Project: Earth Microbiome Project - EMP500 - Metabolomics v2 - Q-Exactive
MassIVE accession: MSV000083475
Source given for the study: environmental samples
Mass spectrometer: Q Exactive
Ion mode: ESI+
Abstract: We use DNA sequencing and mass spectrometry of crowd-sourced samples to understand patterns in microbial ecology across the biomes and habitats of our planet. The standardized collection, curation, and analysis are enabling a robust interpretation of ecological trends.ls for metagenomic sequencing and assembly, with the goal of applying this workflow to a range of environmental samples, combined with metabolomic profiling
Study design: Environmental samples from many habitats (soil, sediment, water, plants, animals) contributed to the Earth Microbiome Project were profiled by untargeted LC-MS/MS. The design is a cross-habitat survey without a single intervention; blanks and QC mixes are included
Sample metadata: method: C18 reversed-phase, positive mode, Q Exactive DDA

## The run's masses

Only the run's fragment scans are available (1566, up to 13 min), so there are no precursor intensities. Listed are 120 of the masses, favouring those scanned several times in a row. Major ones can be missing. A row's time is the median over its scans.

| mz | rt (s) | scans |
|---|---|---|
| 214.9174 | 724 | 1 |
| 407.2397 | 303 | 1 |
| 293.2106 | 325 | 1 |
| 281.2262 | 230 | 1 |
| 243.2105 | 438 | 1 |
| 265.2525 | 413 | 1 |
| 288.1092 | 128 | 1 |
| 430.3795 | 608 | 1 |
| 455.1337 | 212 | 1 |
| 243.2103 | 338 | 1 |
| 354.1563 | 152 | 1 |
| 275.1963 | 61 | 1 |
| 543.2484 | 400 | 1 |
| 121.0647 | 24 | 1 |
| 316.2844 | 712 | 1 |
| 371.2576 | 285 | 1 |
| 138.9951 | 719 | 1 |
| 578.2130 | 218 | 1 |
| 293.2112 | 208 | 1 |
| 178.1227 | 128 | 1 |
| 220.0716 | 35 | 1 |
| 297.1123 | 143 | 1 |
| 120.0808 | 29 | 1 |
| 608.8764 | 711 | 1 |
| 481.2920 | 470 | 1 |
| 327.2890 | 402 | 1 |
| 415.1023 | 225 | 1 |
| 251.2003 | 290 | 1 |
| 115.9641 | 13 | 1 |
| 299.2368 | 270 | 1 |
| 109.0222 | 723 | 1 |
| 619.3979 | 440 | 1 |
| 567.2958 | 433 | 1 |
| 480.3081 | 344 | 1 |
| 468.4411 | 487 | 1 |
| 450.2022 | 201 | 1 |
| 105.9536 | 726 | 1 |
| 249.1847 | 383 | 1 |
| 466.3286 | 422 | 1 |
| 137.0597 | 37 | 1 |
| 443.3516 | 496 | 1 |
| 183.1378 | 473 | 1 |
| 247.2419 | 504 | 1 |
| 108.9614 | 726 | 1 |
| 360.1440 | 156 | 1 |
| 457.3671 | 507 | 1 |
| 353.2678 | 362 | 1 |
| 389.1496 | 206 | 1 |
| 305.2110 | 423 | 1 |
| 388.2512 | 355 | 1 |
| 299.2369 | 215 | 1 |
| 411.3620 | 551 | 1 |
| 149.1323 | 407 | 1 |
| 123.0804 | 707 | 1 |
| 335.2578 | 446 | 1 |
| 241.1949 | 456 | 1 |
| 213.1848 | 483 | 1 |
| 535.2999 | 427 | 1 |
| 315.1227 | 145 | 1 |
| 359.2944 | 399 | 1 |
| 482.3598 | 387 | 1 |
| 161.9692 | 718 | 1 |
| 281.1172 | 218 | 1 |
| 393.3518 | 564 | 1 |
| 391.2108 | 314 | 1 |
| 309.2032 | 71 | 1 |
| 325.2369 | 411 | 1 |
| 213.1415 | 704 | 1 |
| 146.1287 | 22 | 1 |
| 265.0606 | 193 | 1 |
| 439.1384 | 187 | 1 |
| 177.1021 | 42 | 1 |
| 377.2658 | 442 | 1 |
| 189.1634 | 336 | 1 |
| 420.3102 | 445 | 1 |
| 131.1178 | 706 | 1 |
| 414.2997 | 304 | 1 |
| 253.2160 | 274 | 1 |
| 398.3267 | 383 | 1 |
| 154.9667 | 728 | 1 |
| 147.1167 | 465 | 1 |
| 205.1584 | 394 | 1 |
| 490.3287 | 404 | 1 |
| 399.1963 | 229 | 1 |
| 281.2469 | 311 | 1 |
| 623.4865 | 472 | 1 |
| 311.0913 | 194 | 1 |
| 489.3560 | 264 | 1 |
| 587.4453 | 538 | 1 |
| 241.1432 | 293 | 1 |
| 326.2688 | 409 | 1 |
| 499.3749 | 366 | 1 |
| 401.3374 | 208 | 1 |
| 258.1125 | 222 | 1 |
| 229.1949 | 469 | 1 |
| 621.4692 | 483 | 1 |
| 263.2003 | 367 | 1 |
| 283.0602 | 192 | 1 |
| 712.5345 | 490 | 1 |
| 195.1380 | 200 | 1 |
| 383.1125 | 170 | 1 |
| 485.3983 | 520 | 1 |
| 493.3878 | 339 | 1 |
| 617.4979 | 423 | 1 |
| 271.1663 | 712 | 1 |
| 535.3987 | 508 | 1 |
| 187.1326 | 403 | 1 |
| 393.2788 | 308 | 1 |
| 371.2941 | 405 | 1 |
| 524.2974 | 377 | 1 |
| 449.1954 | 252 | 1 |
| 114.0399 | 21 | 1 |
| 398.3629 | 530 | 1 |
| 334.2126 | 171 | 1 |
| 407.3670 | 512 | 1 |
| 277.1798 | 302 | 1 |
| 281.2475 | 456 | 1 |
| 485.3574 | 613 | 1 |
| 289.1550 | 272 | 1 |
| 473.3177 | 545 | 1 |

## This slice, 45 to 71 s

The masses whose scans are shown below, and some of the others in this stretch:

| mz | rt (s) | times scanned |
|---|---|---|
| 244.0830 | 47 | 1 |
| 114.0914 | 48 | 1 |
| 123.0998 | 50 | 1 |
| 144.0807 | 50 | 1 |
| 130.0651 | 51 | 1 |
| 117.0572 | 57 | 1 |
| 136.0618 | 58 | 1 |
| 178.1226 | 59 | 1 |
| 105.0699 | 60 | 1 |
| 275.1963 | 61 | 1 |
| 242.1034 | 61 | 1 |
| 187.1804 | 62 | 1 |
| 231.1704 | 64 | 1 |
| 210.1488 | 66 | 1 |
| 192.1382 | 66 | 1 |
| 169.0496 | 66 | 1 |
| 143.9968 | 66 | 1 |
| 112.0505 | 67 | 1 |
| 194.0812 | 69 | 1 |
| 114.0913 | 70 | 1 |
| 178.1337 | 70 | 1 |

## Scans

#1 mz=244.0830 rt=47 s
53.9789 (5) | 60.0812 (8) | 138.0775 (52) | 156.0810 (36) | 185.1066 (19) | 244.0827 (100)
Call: Composition C11H10N5O2+; not identified further. A better scan would help confirm this.

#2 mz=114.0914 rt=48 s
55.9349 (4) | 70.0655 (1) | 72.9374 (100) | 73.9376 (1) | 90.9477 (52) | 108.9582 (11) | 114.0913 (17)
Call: Tentative composition C6H12NO+. Some main peaks are unassigned, so the spectrum may be mixed.

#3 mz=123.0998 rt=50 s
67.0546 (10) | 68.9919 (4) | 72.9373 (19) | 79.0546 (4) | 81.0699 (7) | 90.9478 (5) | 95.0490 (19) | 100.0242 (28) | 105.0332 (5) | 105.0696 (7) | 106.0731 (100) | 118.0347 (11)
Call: Losses from the precursor: NH3 to 106.0731.

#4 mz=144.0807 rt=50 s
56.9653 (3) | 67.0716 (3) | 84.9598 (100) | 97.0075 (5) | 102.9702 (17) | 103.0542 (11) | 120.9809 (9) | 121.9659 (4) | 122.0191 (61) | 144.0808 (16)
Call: Tentative composition C10H10N+. A better scan would help confirm this. Some main peaks are unassigned, so the spectrum may be mixed.

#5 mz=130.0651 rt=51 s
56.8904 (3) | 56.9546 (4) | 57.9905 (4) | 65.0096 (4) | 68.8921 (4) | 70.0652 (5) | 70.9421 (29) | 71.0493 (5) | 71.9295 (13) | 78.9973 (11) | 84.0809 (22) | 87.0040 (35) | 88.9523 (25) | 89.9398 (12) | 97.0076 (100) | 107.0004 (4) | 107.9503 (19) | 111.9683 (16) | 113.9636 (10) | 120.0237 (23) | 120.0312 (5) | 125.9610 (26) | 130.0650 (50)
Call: Tentative composition C9H8N+. Some main peaks are unassigned, so the spectrum may be mixed.

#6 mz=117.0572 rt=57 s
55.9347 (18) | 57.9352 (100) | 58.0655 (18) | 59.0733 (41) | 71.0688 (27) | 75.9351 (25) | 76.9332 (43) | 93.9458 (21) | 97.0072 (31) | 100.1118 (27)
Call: No annotation.

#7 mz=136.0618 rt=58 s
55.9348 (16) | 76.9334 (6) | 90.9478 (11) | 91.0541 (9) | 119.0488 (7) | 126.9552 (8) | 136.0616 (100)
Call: Tentative composition C5H6N5+.

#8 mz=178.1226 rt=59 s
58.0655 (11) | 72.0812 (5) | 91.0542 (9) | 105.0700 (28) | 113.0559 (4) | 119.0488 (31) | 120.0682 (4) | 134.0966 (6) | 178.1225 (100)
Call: Tentatively Metamfepramone, CC(C(=O)c1ccccc1)N(C)C (C11H15NO, [M+H]+).
Peak formulas, by exact mass:
178.1225 = C11H16NO+ (precursor)
134.0966 = C9H12N+ (loss of C2H4O)
119.0488 = C8H7O+ (loss of C3H9N)
105.0700 = C8H9+ (loss of C3H7NO)
91.0542 = C7H7+ (loss of C4H9NO)
72.0812 = C4H10N+
58.0655 = C3H8N+
Candidates for C11H15NO [M+H]+, with the chance of each:
0.63 Metamfepramone, CC(C(=O)c1ccccc1)N(C)C
0.37 none of these

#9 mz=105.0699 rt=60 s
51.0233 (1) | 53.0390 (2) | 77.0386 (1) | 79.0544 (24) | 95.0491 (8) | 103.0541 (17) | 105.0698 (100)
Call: Composition C8H9+; not identified further. Possibly formed in the source.

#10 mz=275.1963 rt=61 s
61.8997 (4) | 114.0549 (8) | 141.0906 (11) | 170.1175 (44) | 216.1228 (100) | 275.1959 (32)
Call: Composition C13H27N2O4+; not identified further.
Peak formulas, by exact mass:
275.1959 = C13H27N2O4+ (precursor)
216.1228 = C10H18NO4+ (loss of C3H9N)
170.1175 = C9H16NO2+
141.0906 = C8H13O2+
114.0549 = C5H8NO2+
Candidates for C13H27N2O4 [M]+, with the chance of each:
0.11 CC(C)CC(NC(=O)CC(O)C[N+](C)(C)C)C(=O)O (in silico)
0.07 CCC(C)C(NC(=O)CC(O)C[N+](C)(C)C)C(=O)O (in silico)
0.82 none of these

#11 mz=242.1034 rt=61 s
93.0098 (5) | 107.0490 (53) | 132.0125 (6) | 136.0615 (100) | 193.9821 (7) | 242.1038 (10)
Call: Ion C12H12N5O+, likely [M+H]+ of C12H11N5O; structure open. Likely class: Imidazopyrimidines.
Peak formulas, by exact mass:
242.1038 = C12H12N5O+ (precursor)
136.0615 = C5H6N5+
107.0490 = C7H7O+
Candidates for C12H11N5O [M+H]+, with the chance of each:
0.16 meta-topolin, Oc1cccc(CNc2ncnc3[nH]cnc23)c1
0.08 2-[(7H-purin-6-ylamino)methyl]phenol, Oc1ccccc1CNc1ncnc2nc[nH]c12
0.06 4-[(7H-purin-6-ylamino)methyl]phenol, Oc1ccc(CNc2ncnc3nc[nH]c23)cc1
0.70 none of these

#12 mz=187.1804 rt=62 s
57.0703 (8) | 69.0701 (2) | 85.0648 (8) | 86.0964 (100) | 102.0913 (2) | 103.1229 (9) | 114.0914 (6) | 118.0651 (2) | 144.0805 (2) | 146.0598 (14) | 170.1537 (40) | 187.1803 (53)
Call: Ion C10H23N2O+, likely [M+H]+ of C10H22N2O; structure open. Likely class: Carboximidic acids and derivatives.
Peak formulas, by exact mass:
187.1803 = C10H23N2O+ (precursor)
170.1537 = C10H20NO+ (loss of NH3)
114.0914 = C6H12NO+ (loss of C4H11N)
103.1229 = C5H15N2+ (loss of C5H8O)
86.0964 = C5H12N+
85.0648 = C5H9O+
57.0703 = C4H9+
Candidates for C10H22N2O [M+H]+, with the chance of each:
0.08 C5:0 Cadaverine, CCCCC(=O)NCCCCCN (in silico)
0.04 N-(5-aminopentyl)-3-methylbutanamide, CC(C)CC(=O)NCCCCCN (in silico)
0.88 none of these

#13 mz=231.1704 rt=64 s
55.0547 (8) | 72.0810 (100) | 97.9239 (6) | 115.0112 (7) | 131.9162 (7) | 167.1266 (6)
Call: Ion C11H23N2O3+, likely [M+H]+ of C11H22N2O3; structure open. Likely class: Carboxylic acids and derivatives.
Peak formulas, by exact mass:
72.0810 = C4H10N+
55.0547 = C4H7+
Candidates for C11H22N2O3 [M+H]+, with the chance of each:
0.22 ValylIsoleucine, CCC(C)C(NC(=O)C(N)C(C)C)C(=O)O
0.15 Valylleucine, CC(C)CC(NC(=O)C(N)C(C)C)C(=O)O
0.63 none of these

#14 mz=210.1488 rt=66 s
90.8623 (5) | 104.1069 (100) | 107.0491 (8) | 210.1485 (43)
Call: Ion C12H20NO2+, likely [M+H]+ of C12H19NO2; structure open.
Peak formulas, by exact mass:
210.1485 = C12H20NO2+ (precursor)
107.0491 = C7H7O+
104.1069 = C5H14NO+

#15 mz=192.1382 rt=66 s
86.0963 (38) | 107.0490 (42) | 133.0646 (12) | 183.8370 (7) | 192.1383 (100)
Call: Ion C12H18NO+, likely [M+H]+ of C12H17NO; structure open.
Peak formulas, by exact mass:
192.1383 = C12H18NO+ (precursor)
133.0646 = C9H9O+ (loss of C3H9N)
107.0490 = C7H7O+ (loss of C5H11N)
86.0963 = C5H12N+
Candidates for C12H17NO [M+H]+, with the chance of each:
0.21 4-(piperidin-1-ylmethyl)phenol, Oc1ccc(CN2CCCCC2)cc1
0.10 3-(piperidin-1-ylmethyl)phenol, Oc1cccc(CN2CCCCC2)c1
0.03 4-[(pent-4-enylamino)methyl]phenol, C=CCCCNCc1ccc(O)cc1
0.66 none of these

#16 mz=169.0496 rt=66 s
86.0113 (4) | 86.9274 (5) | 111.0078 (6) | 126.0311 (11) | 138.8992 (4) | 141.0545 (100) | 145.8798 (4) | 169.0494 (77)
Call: Ion C8H9O4+, likely [M+H]+ of C8H8O4; structure open.
Peak formulas, by exact mass:
169.0494 = C8H9O4+ (precursor)
141.0545 = C7H9O3+ (loss of CO)
126.0311 = C6H6O3+•
111.0078 = C5H3O3+ (loss of C3H6O)
Candidates for C8H8O4 [M+H]+, with the chance of each:
0.15 3-hydroxy-4-methoxy-6-oxocyclohexa-2,4-diene-1-carbaldehyde, COC1=CC(=O)C(C=O)C=C1O
0.08 3-methoxy-5-methylcyclohex-5-ene-1,2,4-trione, COC1C(=O)C(=O)C=C(C)C1=O
0.06 3-methoxy-6-methylcyclohex-5-ene-1,2,4-trione, COC1C(=O)C=C(C)C(=O)C1=O
0.71 none of these

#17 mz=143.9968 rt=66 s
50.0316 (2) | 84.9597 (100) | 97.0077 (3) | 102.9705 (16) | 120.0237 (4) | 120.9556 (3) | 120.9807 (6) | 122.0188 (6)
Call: Reads as inorganic or metal-containing ion.

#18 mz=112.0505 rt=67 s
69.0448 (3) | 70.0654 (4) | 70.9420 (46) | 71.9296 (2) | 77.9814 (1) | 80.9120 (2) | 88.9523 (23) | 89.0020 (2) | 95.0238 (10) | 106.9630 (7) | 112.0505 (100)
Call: Ion C4H6N3O+, likely [M+H]+ of C4H5N3O; structure open.

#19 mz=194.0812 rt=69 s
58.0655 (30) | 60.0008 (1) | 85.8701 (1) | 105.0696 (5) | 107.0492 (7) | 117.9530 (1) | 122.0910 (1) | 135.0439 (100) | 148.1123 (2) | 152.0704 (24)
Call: Composition C10H12NO3+; not identified further.
Peak formulas, by exact mass:
152.0704 = C8H10NO2+ (loss of C2H2O)
135.0439 = C8H7O2+ (loss of C2H5NO)
107.0492 = C7H7O+ (loss of C3H5NO2)
105.0696 = C8H9+ (loss of C2H3NO3)
58.0655 = C3H8N+
Candidates for C10H11NO3 [M+H]+, with the chance of each:
0.22 Phenylacetylglycine, O=C(O)CNC(=O)Cc1ccccc1
0.78 none of these

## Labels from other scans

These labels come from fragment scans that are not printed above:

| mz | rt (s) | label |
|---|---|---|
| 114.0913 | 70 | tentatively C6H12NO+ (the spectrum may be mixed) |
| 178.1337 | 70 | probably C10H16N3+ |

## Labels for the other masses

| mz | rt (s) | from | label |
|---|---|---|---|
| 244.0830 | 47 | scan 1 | probably C11H10N5O2+ |
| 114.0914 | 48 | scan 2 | tentatively C6H12NO+ (the spectrum may be mixed) |
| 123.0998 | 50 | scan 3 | unknown |
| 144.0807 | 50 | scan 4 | tentatively C10H10N+ (the spectrum may be mixed) |
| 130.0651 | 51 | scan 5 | tentatively C9H8N+ (the spectrum may be mixed) |
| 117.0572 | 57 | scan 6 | unknown |
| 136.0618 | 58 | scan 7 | tentatively C5H6N5+ |
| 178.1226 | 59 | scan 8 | tentatively Metamfepramone, C11H15NO [M+H]+ |
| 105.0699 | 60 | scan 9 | probably C8H9+ |
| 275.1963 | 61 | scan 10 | C13H27N2O4+ |
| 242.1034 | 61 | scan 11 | probably C12H11N5O [M+H]+ |
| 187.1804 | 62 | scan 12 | probably C10H22N2O [M+H]+ |
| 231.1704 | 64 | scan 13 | probably C11H22N2O3 [M+H]+ |
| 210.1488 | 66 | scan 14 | probably C12H19NO2 [M+H]+ |
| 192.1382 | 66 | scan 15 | probably C12H17NO [M+H]+ |
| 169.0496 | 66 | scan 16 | probably C8H8O4 [M+H]+ |
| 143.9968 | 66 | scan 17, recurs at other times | probably an inorganic or metal-containing ion (perhaps background, or a peak's tail) |
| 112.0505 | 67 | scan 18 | probably C4H5N3O [M+H]+ |
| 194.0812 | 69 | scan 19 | C10H12NO3+ |